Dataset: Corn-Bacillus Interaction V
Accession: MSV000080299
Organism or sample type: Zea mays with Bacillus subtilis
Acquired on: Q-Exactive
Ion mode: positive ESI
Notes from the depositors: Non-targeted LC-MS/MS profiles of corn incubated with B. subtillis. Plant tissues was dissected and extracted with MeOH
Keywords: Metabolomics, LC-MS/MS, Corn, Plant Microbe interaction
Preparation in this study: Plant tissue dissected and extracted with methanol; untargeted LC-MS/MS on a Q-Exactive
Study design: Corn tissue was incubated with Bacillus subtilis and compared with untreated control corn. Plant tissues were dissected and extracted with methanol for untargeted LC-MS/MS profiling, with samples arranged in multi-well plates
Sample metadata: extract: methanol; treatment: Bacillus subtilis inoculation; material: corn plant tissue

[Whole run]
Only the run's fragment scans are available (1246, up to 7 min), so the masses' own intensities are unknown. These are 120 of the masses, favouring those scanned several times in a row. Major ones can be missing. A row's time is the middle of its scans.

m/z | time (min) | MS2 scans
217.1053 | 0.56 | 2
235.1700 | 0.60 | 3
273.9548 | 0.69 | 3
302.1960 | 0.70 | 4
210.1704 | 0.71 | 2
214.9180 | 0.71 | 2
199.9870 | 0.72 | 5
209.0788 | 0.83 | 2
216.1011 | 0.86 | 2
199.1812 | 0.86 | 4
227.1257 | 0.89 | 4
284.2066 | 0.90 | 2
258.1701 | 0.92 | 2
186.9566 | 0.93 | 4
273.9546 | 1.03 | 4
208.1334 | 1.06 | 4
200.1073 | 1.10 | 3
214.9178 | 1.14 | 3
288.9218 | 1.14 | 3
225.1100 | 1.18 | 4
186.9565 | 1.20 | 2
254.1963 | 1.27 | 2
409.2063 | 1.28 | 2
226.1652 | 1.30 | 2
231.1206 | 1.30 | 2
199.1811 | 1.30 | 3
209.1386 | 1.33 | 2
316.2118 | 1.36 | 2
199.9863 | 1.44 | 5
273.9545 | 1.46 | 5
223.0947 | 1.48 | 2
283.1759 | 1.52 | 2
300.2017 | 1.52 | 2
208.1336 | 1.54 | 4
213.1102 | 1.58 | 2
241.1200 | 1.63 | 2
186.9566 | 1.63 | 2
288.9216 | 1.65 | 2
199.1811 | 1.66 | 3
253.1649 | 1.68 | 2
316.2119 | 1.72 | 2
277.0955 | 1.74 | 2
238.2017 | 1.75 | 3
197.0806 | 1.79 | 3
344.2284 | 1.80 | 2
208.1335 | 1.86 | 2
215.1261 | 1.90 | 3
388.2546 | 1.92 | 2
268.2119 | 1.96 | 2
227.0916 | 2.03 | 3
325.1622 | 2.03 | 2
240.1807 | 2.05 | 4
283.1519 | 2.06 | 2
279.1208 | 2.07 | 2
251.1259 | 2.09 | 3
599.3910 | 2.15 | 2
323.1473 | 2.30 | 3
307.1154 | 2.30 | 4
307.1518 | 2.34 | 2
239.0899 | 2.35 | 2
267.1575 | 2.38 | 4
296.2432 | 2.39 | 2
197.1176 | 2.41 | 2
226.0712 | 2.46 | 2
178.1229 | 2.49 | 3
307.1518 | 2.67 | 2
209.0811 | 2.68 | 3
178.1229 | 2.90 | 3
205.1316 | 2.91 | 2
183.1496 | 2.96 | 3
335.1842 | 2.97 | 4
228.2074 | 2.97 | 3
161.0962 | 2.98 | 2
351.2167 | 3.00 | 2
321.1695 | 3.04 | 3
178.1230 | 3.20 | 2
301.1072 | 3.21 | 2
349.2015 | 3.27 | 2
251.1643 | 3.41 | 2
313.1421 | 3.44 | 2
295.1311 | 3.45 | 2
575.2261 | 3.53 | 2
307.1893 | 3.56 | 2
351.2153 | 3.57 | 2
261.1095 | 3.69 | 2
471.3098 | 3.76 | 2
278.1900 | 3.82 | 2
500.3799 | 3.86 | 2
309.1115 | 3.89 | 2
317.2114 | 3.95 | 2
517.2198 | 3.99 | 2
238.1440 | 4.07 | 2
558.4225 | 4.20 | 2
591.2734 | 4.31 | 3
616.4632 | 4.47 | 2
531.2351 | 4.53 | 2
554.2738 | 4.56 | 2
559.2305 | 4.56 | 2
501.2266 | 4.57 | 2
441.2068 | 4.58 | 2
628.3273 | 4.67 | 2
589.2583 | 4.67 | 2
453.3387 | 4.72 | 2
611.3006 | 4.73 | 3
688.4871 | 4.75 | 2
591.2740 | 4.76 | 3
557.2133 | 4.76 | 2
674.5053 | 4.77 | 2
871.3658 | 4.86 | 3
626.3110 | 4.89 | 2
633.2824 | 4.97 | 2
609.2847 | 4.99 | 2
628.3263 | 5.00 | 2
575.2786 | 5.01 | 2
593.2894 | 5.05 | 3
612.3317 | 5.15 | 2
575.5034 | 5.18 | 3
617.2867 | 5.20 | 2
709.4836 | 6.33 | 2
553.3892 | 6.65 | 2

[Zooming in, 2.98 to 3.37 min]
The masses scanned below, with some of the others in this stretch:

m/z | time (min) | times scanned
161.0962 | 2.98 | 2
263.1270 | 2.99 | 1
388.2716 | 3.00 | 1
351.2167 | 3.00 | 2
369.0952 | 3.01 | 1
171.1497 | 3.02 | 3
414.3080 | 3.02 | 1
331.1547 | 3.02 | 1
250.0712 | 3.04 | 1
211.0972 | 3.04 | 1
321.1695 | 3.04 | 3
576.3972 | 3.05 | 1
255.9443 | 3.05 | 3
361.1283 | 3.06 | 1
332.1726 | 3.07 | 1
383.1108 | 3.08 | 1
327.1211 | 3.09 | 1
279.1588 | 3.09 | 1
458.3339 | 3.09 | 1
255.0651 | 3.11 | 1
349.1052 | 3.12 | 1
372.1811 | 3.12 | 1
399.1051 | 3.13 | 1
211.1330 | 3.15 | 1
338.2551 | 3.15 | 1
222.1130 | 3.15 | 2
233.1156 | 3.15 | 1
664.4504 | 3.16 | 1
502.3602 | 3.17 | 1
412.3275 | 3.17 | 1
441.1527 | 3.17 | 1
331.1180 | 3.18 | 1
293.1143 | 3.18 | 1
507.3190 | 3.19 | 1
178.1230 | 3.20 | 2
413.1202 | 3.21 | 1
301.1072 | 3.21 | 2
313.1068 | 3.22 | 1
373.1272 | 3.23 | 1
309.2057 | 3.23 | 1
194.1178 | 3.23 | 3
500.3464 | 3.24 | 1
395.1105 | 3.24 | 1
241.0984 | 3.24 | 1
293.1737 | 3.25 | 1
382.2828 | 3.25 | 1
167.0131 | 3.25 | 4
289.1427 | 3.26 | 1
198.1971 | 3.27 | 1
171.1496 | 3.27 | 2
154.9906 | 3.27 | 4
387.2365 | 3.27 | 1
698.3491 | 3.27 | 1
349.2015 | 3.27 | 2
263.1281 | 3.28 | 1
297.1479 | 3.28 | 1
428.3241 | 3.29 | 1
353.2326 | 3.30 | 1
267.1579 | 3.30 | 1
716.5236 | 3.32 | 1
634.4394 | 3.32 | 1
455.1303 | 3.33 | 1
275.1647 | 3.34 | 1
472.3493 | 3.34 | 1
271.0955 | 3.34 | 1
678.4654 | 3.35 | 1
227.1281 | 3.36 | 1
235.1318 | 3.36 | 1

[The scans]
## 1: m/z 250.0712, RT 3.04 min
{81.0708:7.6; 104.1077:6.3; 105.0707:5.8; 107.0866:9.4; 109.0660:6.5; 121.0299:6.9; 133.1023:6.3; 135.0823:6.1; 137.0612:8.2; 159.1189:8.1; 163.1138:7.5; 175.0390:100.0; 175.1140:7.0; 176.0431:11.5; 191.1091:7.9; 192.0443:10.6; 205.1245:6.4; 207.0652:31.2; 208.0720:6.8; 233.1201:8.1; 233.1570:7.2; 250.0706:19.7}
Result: Ion formula probably C12H12NO5+. Estimated probability 0.62.
Peak formulas, by exact mass: 81.0708 C6H9+; 105.0707 C8H9+; 175.0390 C10H7O3+; 207.0652 C11H11O4+; 250.0706 C12H12NO5+ (precursor)

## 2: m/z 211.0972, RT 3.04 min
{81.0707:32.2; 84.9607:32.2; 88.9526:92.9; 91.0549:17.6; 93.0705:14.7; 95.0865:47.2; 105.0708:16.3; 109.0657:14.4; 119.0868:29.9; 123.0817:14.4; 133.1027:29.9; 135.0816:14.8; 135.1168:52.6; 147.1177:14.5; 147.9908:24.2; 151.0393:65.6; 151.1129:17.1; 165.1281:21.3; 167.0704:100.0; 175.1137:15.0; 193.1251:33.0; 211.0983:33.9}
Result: Ion formula probably C11H15O4+.

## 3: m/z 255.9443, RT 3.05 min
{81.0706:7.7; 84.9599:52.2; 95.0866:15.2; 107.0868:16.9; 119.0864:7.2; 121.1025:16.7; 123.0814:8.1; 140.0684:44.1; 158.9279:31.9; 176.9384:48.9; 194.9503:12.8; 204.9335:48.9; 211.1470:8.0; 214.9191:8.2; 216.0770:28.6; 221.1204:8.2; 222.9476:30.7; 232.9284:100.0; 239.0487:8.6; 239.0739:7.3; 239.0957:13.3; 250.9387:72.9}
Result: Reads as inorganic or metal-containing ion. Estimated probability 0.80.

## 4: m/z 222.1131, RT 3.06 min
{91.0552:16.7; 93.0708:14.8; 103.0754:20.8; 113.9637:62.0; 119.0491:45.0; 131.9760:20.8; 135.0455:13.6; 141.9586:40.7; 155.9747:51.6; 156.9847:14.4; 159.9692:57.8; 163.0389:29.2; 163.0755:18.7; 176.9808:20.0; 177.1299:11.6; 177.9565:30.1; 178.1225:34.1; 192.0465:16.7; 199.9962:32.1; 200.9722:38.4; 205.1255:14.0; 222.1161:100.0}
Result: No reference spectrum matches. Formula: undetermined. Mass differences fit CO2 to 178.1225, C3H9N to 163.0389, C5H7NO3 to 93.0708. By mass alone: 103.0754 C5H11O2+.

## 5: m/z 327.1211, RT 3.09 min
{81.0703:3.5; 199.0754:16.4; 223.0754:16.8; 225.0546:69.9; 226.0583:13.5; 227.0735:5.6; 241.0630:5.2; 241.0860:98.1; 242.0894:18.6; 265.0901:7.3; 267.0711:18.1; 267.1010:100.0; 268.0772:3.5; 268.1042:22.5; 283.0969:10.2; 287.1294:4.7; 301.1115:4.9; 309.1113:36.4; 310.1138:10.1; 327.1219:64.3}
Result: Ion formula probably C17H20NaO5+. Estimated probability 0.59.
Peak formulas, by exact mass: 199.0754 C13H11O2+; 223.0754 C15H11O2+; 225.0546 C14H9O3+; 241.0860 C15H13O3+; 267.1010 C17H15O3+; 327.1219 C17H20NaO5+ (precursor)

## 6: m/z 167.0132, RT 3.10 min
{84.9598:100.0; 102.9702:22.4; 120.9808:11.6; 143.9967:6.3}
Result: Reads as inorganic or metal-containing ion. Estimated probability 0.80.

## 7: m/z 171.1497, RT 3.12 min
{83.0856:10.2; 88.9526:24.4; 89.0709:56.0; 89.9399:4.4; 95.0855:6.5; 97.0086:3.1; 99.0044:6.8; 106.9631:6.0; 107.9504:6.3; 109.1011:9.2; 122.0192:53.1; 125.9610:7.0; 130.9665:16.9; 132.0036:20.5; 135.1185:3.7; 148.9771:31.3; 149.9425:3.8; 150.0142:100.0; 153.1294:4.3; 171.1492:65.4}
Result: Ion formula probably C9H19N2O+. The call may need more than this one scan. Much of the strong signal is not assigned to this ion.

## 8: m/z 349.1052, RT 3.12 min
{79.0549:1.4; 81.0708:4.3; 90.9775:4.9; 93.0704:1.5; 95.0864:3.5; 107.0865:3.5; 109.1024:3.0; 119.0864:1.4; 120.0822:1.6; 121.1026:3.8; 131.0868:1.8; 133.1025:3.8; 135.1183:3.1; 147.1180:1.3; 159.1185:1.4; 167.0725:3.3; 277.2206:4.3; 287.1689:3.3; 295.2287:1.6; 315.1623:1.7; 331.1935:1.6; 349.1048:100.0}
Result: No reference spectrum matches. Formula: undetermined. By mass alone: 93.0704 C7H9+.

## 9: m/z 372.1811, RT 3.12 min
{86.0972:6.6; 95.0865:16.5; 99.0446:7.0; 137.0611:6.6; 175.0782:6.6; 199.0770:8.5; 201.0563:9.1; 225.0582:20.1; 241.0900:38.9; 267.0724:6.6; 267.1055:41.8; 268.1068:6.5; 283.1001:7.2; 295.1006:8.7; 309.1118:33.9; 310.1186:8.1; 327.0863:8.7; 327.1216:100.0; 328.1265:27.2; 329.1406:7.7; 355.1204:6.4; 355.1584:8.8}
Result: Ion formula C21H26NO5+; adduct and structure open. Estimated probability 0.96.
Peak formulas, by exact mass: 86.0972 C5H12N+; 95.0865 C7H11+; 99.0446 C5H7O2+; 309.1118 C19H17O4+; 327.1216 C19H19O5+

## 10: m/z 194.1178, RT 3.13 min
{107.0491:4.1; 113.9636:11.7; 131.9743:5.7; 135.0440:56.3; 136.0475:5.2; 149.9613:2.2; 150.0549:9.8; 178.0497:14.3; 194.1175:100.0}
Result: Ion C11H16NO2+, likely [M+H]+ of C11H15NO2; structure open. Estimated probability 0.73.
Peak formulas, by exact mass: 107.0491 C7H7O+; 135.0440 C8H7O2+; 150.0549 C8H8NO2+; 194.1175 C11H16NO2+ (precursor)

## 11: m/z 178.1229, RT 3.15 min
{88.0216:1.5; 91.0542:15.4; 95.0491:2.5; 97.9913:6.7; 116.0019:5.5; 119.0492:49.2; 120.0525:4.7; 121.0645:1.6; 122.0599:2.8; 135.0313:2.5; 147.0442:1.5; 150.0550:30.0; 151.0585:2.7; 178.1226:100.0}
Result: Ion formula C11H16NO+; adduct and structure open. Estimated probability 0.96.
Peak formulas, by exact mass: 91.0542 C7H7+; 95.0491 C6H7O+; 119.0492 C8H7O+; 122.0599 C7H8NO+; 178.1226 C11H16NO+ (precursor)

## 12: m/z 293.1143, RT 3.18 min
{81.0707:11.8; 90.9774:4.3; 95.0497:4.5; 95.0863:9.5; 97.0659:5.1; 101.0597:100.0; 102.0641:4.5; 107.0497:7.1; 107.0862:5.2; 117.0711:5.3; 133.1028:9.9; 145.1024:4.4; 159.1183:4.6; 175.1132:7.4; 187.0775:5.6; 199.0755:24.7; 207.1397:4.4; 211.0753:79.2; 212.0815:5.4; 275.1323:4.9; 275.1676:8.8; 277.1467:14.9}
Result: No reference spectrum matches. Formula candidates: C14H17N2O5+, score 0.10. By mass alone: 107.0497 C7H7O+, 101.0597 C5H9O2+.

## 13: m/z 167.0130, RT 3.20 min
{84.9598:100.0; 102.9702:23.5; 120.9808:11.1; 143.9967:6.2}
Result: Reads as inorganic or metal-containing ion. Estimated probability 0.80.

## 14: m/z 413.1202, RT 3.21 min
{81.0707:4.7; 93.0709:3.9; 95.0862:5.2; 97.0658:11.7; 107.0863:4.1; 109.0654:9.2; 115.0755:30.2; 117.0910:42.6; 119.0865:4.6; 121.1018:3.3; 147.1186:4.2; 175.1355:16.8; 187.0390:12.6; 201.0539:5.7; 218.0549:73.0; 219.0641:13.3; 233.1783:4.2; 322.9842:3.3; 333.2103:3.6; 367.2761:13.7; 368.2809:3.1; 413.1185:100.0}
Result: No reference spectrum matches. Formula: undetermined. By mass alone: 117.0910 C6H13O2+, 115.0755 C6H11O2+.

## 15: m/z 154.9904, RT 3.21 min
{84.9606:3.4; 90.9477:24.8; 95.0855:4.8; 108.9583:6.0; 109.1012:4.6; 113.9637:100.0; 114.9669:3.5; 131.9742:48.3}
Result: Reads as inorganic or metal-containing ion. Estimated probability 0.80.

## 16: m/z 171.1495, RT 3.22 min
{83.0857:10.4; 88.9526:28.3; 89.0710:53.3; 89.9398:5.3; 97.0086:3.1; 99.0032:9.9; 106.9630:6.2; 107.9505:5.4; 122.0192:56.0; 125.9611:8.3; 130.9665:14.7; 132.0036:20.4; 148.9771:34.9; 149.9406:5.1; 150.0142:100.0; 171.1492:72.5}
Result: Ion formula probably C9H19N2O+. The call may need more than this one scan. Much of the strong signal is not assigned to this ion.

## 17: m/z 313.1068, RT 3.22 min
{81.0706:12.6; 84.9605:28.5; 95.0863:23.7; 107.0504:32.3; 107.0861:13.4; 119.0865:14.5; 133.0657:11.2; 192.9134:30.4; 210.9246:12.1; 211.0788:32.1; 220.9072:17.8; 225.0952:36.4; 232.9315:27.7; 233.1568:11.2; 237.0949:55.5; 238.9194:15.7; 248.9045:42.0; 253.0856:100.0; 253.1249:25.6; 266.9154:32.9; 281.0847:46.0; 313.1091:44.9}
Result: Ion formula probably C18H17O5+.

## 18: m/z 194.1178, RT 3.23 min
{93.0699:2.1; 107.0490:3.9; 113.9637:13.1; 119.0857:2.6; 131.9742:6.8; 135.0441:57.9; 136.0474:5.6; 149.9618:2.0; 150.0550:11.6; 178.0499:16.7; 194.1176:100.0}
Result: Ion C11H16NO2+, likely [M+H]+ of C11H15NO2; structure open. Estimated probability 0.73.
Peak formulas, by exact mass: 107.0490 C7H7O+; 119.0857 C9H11+; 135.0441 C8H7O2+; 150.0550 C8H8NO2+; 194.1176 C11H16NO2+ (precursor)

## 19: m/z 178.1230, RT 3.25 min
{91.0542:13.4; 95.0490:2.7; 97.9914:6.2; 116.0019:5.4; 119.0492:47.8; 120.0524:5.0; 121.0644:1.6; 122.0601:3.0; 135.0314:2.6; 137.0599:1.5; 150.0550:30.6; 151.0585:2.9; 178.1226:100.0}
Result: Ion formula C11H16NO+; adduct and structure open. Estimated probability 0.96.
Peak formulas, by exact mass: 91.0542 C7H7+; 95.0490 C6H7O+; 119.0492 C8H7O+; 122.0601 C7H8NO+; 178.1226 C11H16NO+ (precursor)

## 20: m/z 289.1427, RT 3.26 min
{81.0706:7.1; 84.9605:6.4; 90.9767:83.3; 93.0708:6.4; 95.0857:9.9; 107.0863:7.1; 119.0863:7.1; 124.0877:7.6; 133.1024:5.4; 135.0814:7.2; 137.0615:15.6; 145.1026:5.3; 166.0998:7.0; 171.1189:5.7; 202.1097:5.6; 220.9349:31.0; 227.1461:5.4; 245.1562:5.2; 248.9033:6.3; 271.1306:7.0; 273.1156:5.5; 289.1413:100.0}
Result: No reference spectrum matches. Formula: undetermined. By mass alone: 95.0857 C7H11+.

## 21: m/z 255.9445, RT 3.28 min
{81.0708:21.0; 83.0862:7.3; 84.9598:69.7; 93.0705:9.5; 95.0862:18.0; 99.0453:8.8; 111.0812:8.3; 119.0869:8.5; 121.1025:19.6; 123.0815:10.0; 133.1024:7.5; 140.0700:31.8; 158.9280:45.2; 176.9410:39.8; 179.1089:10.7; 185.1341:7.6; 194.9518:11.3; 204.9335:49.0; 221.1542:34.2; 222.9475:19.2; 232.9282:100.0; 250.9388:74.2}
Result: Reads as inorganic or metal-containing ion. Estimated probability 0.80.

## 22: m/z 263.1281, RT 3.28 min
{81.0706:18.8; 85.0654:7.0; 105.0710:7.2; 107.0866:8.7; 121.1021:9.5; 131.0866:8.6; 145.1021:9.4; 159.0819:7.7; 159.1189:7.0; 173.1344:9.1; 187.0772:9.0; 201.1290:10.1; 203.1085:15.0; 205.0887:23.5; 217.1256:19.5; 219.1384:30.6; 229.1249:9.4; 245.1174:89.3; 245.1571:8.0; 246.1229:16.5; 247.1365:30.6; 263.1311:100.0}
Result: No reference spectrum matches. Formula: undetermined. Mass differences fit H2O to 245.1174, CO2 to 219.1384.

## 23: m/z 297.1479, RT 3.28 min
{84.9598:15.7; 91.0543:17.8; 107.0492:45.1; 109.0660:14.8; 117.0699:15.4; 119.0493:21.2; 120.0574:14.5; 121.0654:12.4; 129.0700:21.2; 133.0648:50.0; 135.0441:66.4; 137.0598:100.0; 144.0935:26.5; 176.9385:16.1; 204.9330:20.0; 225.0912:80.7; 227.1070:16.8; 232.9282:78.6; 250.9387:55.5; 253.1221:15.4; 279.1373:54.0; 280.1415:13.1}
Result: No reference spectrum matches. Formula: undetermined. Mass differences fit H2O to 279.1373. By mass alone: 137.0598 C8H9O2+, 129.0700 C10H9+, 117.0699 C9H9+, 107.0492 C7H7O+, 91.0543 C7H7+.

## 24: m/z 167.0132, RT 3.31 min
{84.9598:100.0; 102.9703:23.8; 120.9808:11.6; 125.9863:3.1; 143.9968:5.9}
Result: Reads as inorganic or metal-containing ion. Estimated probability 0.80.

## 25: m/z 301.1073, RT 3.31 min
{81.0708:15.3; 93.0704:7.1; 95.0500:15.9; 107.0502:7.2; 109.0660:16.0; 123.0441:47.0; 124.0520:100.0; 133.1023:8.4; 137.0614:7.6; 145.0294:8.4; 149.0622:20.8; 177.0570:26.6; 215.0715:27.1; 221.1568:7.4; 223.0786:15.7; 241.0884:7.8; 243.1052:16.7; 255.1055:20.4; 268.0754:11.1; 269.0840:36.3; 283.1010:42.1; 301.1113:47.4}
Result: Ion formula C17H17O5+; adduct and structure open. A better scan would help confirm this.

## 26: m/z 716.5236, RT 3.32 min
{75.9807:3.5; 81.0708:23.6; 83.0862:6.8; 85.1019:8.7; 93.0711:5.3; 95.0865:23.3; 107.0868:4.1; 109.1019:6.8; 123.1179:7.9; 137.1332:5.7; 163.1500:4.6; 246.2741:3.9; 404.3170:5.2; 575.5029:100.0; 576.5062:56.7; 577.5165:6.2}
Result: Level 3: PE 34:2 | C39H74NO8P | [M+H]+.
Peak formulas, by exact mass: 81.0708 C6H9+; 83.0862 C6H11+; 85.1019 C6H13+; 95.0865 C7H11+; 109.1019 C8H13+; 137.1332 C10H17+; 404.3170 C25H42NO3+; 575.5029 C37H67O4+

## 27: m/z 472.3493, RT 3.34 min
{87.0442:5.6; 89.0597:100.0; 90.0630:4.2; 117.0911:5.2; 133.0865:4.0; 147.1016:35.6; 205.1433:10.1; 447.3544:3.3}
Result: Ion C22H50NO9+, likely [M+NH4]+ of C22H46O9; structure open. Estimated probability 0.95. Likely class: Organooxygen compounds.
Peak formulas, by exact mass: 87.0442 C4H7O2+; 89.0597 C4H9O2+; 117.0911 C6H13O2+; 133.0865 C6H13O3+; 147.1016 C7H15O3+; 205.1433 C10H21O4+

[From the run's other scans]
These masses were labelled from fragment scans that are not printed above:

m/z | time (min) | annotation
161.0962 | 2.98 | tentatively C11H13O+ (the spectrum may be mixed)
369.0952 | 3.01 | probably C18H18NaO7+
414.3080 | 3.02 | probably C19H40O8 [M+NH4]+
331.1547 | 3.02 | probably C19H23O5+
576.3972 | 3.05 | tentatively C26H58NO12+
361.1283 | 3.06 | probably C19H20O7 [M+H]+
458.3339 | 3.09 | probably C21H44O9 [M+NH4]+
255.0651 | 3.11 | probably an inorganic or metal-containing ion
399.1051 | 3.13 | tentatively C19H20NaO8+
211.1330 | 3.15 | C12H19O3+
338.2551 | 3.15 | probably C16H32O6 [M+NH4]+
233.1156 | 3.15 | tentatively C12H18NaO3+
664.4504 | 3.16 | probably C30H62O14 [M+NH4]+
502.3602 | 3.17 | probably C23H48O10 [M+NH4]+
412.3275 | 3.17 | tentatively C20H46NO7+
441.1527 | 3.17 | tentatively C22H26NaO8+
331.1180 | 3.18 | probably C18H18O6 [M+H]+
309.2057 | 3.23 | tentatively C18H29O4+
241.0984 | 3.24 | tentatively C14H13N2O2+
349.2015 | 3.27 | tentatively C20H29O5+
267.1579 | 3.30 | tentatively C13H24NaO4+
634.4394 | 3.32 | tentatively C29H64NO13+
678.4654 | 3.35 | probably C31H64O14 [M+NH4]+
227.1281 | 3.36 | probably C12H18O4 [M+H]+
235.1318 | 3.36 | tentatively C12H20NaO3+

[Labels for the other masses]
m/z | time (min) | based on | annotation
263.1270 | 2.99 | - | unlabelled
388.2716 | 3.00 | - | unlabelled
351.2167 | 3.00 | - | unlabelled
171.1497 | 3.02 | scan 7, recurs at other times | tentatively C9H19N2O+ (the spectrum may be mixed) (perhaps background, or a peak's tail)
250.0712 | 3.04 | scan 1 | tentatively C12H12NO5+
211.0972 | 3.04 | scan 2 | tentatively C11H15O4+
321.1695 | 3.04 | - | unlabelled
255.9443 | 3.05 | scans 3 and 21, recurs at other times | probably an inorganic or metal-containing ion (perhaps background, or a peak's tail)
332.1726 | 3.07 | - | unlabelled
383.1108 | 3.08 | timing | probably [M+Na]+ of the molecule that gives 361.1283 (C19H20O7)
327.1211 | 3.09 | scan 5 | tentatively C17H20NaO5+
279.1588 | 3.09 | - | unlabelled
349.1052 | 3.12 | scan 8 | unlabelled
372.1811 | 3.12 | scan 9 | C21H26NO5+
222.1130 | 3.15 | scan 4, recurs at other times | unlabelled (perhaps background, or a peak's tail)
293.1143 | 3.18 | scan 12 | unlabelled
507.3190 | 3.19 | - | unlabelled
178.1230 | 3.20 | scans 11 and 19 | C11H16NO+
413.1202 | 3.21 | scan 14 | unlabelled
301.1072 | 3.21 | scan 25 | probably C17H17O5+
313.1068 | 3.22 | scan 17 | tentatively C18H17O5+
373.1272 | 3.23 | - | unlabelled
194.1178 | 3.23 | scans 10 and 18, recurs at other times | probably C11H15NO2 [M+H]+ (perhaps background, or a peak's tail)
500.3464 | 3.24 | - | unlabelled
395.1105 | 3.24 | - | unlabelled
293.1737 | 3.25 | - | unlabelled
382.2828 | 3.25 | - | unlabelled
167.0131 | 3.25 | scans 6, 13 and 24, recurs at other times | probably an inorganic or metal-containing ion (perhaps background, or a peak's tail)
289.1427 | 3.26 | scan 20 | unlabelled
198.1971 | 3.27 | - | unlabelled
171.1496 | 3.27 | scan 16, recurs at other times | tentatively C9H19N2O+ (the spectrum may be mixed) (perhaps background, or a peak's tail)
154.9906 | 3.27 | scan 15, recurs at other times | probably an inorganic or metal-containing ion (perhaps background, or a peak's tail)
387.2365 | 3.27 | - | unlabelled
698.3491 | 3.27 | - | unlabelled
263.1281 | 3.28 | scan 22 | unlabelled
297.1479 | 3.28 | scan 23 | unlabelled
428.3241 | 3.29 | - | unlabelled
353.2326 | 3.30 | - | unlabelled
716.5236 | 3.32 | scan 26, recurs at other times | PE 34:2, C39H74NO8P [M+H]+ (perhaps background, or a peak's tail)
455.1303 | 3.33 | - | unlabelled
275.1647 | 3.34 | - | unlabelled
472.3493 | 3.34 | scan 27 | probably C22H46O9 [M+NH4]+
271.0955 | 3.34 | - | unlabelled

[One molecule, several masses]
- At 3.06 min, 2 masses probably come from one molecule, C19H20O7: 361.1283 [M+H]+ and 383.1108 [M+Na]+.